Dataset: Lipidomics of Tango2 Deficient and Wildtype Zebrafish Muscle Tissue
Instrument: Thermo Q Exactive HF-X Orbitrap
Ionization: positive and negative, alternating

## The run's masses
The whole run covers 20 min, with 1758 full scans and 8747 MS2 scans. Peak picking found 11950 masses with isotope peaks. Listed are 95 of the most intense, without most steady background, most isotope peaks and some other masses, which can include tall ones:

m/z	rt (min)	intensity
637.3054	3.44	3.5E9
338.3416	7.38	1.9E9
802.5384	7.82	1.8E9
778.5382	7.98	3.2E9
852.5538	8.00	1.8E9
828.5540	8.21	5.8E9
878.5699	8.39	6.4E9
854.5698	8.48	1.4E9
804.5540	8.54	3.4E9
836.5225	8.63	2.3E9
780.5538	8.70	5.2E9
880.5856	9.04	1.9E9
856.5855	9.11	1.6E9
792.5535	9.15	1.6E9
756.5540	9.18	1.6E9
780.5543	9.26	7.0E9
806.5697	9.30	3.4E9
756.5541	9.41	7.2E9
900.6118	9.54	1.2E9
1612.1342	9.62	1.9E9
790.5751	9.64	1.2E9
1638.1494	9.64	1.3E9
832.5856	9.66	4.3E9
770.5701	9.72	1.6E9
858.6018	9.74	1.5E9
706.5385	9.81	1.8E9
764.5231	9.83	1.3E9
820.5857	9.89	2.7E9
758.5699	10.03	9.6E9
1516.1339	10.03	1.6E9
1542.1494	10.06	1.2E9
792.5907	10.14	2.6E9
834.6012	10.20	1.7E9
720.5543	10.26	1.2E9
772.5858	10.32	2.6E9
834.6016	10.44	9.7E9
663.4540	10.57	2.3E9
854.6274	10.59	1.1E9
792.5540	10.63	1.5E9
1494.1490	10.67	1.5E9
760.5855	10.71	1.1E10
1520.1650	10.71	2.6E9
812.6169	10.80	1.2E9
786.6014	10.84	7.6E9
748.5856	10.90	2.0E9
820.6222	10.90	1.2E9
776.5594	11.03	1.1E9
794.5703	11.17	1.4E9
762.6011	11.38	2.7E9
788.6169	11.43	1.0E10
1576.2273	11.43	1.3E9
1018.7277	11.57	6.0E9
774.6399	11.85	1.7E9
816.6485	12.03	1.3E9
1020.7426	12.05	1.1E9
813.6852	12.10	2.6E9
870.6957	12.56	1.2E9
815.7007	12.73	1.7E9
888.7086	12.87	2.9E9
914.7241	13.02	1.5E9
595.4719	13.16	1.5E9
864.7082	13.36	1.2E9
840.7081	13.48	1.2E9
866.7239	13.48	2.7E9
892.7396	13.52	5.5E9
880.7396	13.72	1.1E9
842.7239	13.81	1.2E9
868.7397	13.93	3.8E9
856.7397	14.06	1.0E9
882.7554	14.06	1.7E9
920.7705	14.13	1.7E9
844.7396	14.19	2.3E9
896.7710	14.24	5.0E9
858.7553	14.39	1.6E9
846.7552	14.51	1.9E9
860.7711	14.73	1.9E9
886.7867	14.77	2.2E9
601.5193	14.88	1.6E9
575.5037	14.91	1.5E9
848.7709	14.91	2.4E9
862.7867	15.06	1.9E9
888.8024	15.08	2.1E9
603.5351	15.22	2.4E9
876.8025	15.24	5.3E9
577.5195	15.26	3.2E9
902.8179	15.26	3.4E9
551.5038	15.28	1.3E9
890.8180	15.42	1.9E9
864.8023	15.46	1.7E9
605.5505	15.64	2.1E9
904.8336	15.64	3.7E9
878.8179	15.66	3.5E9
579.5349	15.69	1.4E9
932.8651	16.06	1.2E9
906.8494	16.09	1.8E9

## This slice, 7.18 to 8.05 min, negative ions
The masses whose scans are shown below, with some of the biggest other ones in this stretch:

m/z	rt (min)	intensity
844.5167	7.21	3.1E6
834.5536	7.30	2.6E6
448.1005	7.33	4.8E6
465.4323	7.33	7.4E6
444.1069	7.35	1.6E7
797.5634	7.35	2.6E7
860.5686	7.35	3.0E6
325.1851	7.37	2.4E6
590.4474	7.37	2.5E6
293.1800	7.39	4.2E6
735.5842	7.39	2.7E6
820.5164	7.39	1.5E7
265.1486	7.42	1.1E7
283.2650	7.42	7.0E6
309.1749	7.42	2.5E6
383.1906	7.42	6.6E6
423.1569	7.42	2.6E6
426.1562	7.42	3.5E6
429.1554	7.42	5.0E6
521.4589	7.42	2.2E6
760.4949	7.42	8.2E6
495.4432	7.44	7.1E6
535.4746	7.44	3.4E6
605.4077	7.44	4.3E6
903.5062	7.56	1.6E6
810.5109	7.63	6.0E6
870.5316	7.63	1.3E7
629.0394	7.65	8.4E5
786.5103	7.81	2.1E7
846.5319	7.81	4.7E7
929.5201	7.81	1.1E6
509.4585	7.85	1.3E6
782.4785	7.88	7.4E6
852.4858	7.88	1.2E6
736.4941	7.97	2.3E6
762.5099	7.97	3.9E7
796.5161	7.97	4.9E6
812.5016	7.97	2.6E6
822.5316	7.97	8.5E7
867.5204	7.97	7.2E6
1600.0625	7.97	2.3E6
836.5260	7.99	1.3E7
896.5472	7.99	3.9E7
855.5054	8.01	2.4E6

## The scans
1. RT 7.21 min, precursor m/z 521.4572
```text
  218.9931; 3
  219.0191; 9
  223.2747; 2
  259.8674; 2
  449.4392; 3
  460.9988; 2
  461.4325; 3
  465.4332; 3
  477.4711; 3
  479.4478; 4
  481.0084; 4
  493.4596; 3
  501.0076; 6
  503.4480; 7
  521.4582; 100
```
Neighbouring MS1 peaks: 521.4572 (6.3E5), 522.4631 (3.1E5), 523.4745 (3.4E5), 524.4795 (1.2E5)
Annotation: Losses from the precursor: H2O to 503.4480, C2H2O to 479.4478.

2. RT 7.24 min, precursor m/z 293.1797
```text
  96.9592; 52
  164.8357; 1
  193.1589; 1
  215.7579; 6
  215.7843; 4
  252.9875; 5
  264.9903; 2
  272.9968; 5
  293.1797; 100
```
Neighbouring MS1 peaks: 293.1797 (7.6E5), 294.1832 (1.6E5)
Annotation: Likely formula C14H30O4S ([M-H]-, ion C14H29O4S-).

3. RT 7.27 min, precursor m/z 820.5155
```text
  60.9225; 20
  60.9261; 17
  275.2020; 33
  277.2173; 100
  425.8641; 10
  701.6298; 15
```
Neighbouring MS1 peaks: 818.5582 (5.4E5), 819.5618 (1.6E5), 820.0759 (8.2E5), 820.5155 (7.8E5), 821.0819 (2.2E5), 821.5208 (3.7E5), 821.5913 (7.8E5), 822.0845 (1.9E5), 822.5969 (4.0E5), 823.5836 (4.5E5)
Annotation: Best ion formula, uncertain: C45H75NO10P-. Another ion of the same compound would help confirm this. The spectrum may be mixed.

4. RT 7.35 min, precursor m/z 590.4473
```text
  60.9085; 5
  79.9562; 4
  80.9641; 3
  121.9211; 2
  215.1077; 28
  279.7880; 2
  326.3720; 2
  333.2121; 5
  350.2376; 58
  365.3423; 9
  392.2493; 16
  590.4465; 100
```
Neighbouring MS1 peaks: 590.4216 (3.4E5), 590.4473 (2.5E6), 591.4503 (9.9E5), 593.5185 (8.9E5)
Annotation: Likely formula C32H65NO6S ([M-H]-, ion C32H64NO6S-). Likely class: Fatty Acyls.
Assigned peaks:
- 590.4465: C32H64NO6S- (precursor)
- 392.2493: C19H38NO5S-
- 350.2376: C17H36NO4S-
- 333.2121: C17H33O4S-

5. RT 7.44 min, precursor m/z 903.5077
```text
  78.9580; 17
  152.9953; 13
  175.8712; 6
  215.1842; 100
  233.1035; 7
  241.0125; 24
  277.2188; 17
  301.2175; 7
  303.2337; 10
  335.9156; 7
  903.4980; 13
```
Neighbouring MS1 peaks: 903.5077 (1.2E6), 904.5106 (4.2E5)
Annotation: The ion is C49H76O13P-. This scan alone may not settle the call. Some main peaks are unassigned, so the spectrum may be mixed.

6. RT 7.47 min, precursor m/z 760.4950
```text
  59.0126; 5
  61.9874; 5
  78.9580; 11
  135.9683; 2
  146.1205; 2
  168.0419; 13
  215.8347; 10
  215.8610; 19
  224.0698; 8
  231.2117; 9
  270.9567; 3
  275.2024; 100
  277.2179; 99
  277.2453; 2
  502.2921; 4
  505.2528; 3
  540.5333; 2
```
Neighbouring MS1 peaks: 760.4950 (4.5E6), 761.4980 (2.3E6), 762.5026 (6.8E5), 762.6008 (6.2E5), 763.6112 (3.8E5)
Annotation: Best ion formula, uncertain: C43H71NO8P-. Another ion of the same compound would help confirm this.
Assigned peaks:
- 277.2179: C18H29O2-
- 275.2024: C18H27O2-
- 224.0698: C7H15NO5P-

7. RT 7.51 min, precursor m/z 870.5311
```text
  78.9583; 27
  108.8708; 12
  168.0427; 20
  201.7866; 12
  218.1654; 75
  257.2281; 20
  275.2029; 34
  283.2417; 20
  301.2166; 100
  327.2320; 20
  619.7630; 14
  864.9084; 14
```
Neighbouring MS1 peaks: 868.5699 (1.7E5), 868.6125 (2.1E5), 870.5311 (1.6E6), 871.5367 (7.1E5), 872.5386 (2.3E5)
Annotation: Best ion formula, uncertain: C49H77NO10P-. This scan alone may not settle the call.

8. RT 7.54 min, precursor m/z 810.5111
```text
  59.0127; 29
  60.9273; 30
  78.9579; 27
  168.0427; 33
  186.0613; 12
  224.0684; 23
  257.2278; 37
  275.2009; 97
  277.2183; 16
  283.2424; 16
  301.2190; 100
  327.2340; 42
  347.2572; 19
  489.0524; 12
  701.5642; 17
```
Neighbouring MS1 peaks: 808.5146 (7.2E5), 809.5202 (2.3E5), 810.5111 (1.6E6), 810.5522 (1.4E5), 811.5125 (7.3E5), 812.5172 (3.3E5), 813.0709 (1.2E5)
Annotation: Best ion formula, uncertain: C47H73NO8P-. Another ion of the same compound would help confirm this.

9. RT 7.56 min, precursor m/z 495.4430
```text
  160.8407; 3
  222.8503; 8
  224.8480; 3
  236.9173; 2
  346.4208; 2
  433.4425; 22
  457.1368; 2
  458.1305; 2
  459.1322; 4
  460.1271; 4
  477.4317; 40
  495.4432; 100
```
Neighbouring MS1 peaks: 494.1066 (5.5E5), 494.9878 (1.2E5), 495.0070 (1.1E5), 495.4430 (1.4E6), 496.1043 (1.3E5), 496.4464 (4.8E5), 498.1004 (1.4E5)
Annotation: Likely formula C31H60O4 ([M-H]-, ion C31H59O4-).

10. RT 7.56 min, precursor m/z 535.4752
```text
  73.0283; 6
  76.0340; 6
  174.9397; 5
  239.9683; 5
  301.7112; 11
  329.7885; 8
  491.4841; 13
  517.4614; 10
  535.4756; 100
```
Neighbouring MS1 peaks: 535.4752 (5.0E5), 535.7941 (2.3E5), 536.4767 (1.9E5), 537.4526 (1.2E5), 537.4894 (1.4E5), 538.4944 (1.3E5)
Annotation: Best ion formula, uncertain: C34H63O4-. This scan alone may not settle the call.

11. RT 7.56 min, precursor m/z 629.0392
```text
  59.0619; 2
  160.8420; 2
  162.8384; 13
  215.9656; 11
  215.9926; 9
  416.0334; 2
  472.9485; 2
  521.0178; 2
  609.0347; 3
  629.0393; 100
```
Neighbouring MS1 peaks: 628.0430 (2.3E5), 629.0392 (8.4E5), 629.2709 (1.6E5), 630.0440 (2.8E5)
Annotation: Likely inorganic or metal-containing ion. This scan alone may not settle the call.

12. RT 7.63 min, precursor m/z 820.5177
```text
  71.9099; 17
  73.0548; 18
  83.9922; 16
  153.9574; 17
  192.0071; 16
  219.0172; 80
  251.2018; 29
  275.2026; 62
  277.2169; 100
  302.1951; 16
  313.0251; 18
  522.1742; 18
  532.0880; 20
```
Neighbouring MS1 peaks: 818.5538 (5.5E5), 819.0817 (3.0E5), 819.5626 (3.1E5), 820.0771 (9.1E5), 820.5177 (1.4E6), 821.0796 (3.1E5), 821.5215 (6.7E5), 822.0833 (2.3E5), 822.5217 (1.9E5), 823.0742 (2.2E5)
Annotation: Best ion formula, uncertain: C45H75NO10P-. This scan alone may not settle the call.

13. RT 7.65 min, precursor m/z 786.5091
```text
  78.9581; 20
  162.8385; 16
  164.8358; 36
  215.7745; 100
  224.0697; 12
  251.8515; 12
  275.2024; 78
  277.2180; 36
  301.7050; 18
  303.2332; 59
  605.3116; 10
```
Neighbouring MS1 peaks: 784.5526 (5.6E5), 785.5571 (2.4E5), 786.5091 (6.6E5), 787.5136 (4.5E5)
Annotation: Best ion formula, uncertain: C45H73NO8P-.

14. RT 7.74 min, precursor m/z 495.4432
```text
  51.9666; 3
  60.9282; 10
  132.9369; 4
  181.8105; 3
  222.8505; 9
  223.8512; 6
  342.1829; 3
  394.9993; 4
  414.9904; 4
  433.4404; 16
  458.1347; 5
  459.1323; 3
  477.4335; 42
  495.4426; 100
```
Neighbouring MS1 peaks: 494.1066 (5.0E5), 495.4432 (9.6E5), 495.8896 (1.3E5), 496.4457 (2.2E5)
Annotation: Best ion formula, uncertain: C31H59O4-. This scan alone may not settle the call.

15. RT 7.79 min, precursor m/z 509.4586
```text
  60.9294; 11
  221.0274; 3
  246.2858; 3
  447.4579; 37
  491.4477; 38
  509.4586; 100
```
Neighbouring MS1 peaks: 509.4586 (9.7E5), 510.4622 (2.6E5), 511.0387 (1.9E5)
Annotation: The ion is C32H61O4-. Likely class: Fatty Acyls.
Assigned peaks:
- 509.4586: C32H61O4- (precursor)
- 491.4477: C32H59O3-
- 447.4579: C31H59O-

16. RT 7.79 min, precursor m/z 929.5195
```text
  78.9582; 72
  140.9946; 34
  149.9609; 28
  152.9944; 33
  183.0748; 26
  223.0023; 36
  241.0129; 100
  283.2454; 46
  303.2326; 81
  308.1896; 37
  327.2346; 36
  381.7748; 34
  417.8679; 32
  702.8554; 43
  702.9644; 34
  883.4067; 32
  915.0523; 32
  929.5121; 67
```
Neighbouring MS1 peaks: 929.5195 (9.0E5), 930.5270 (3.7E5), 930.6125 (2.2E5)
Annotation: Level 3: PI 20:4_22:6 | C51H79O13P | [M-H]-.
Assigned peaks:
- 929.5121: C51H78O13P- (precursor)
- 327.2346: C22H31O2-
- 283.2454: C21H31-
- 241.0129: C6H10O8P-
- 223.0023: C6H8O7P-

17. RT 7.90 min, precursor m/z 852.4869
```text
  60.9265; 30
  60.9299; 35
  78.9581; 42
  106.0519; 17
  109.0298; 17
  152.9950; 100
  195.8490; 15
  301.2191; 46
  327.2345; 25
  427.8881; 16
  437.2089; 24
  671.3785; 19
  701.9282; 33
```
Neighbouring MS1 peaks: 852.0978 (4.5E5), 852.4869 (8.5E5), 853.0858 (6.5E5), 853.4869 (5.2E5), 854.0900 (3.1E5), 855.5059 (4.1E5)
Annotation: Low-mass fragments fit 109.0298 C6H5O2-, 106.0519 C3H8NO3-. The spectrum may be mixed.

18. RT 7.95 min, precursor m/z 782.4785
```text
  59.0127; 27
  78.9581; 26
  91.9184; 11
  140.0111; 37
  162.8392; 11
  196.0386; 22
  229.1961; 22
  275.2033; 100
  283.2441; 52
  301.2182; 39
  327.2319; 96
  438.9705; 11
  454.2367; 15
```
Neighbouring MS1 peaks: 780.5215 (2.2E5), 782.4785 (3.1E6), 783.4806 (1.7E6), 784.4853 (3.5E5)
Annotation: Fragments are those of a phosphatidylethanolamine. Mass fits PE 20:5_20:5, C45H70NO8P, as [M-H]-.
Assigned peaks:
- 327.2319: C15H36O5P-
- 301.2182: C20H29O2-
- 283.2441: C21H31-
- 275.2033: C18H27O2-
- 196.0386: C5H11NO5P-

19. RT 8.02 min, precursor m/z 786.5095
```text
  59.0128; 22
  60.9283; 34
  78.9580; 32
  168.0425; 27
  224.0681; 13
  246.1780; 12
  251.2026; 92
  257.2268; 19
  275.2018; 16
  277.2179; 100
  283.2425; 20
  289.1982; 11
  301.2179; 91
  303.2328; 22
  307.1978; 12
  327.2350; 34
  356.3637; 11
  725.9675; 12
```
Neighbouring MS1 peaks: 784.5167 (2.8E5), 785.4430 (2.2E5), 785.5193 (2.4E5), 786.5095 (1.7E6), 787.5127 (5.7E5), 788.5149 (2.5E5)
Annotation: Best ion formula, uncertain: C45H73NO8P-. This scan alone may not settle the call.
Assigned peaks:
- 327.2350: C22H31O2-
- 301.2179: C20H29O2-
- 289.1982: C22H25-
- 277.2179: C18H29O2-
- 251.2026: C16H27O2-
Possible structures for C45H74NO8P [M-H]- (probability):
- CCC=CCC=CCC=CCC=CCC=CCCCC(=O)OCC(COP(=O)(O)OCCN(C)C)OC(=O)CCCCC=CCC=CCC=CCCCCC (5%)
- CCC=CCC=CCC=CCC=CCC=CCCCC(=O)OCC(COP(=O)(O)OCCN(C)C)OC(=O)CCCCCCCC=CCC=CCC=CCC (3%)
- none of these (92%)

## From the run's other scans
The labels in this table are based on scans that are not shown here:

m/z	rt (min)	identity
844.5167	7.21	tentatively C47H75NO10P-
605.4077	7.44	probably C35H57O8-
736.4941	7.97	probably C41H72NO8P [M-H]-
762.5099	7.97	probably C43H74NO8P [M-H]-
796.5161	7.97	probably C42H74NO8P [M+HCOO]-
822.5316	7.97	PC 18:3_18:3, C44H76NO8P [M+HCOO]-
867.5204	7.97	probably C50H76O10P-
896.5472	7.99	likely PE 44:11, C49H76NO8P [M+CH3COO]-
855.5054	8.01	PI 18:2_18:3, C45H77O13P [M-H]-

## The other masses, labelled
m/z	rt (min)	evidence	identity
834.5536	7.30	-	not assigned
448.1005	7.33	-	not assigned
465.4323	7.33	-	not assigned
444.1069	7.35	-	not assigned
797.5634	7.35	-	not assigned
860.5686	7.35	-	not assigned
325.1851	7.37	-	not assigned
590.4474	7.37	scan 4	probably C32H65NO6S [M-H]-
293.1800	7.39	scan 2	probably C14H30O4S [M-H]-
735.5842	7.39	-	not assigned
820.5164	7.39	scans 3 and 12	tentatively C45H75NO10P- (the spectrum may be mixed)
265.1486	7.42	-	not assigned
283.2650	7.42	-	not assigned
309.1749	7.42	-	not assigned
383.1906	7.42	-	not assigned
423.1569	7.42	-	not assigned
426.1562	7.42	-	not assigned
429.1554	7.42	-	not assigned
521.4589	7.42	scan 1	not assigned
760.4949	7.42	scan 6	tentatively C43H71NO8P-
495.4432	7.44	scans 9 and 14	probably C31H60O4 [M-H]-
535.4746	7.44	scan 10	tentatively C34H63O4-
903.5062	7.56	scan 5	probably C49H76O13P- (the spectrum may be mixed)
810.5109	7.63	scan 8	tentatively C47H73NO8P-
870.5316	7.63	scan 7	tentatively C49H77NO10P-
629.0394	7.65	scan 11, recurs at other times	probably an inorganic or metal-containing ion (perhaps background, or a peak's tail)
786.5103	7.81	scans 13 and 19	tentatively C45H73NO8P-
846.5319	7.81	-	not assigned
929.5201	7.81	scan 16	PI 20:4_22:6, C51H79O13P [M-H]-
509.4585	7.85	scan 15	C32H61O4-
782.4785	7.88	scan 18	PE 20:5_20:5, C45H70NO8P [M-H]-
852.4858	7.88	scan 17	not assigned
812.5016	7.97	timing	probably [M+Cl]- of the molecule that gives 822.5316 (PC 18:3_18:3)
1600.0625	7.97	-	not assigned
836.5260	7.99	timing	probably [M-H]- of the molecule that gives 896.5472 (likely PE 44:11)

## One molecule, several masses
- At 7.97 min, 2 masses probably come from one molecule, PC 18:3_18:3 (C44H76NO8P): 822.5316 [M+HCOO]- and 812.5016 [M+Cl]-.
- At 7.99 min, 2 masses probably come from one molecule, likely PE 44:11 (C49H76NO8P): 896.5472 [M+CH3COO]- and 836.5260 [M-H]-.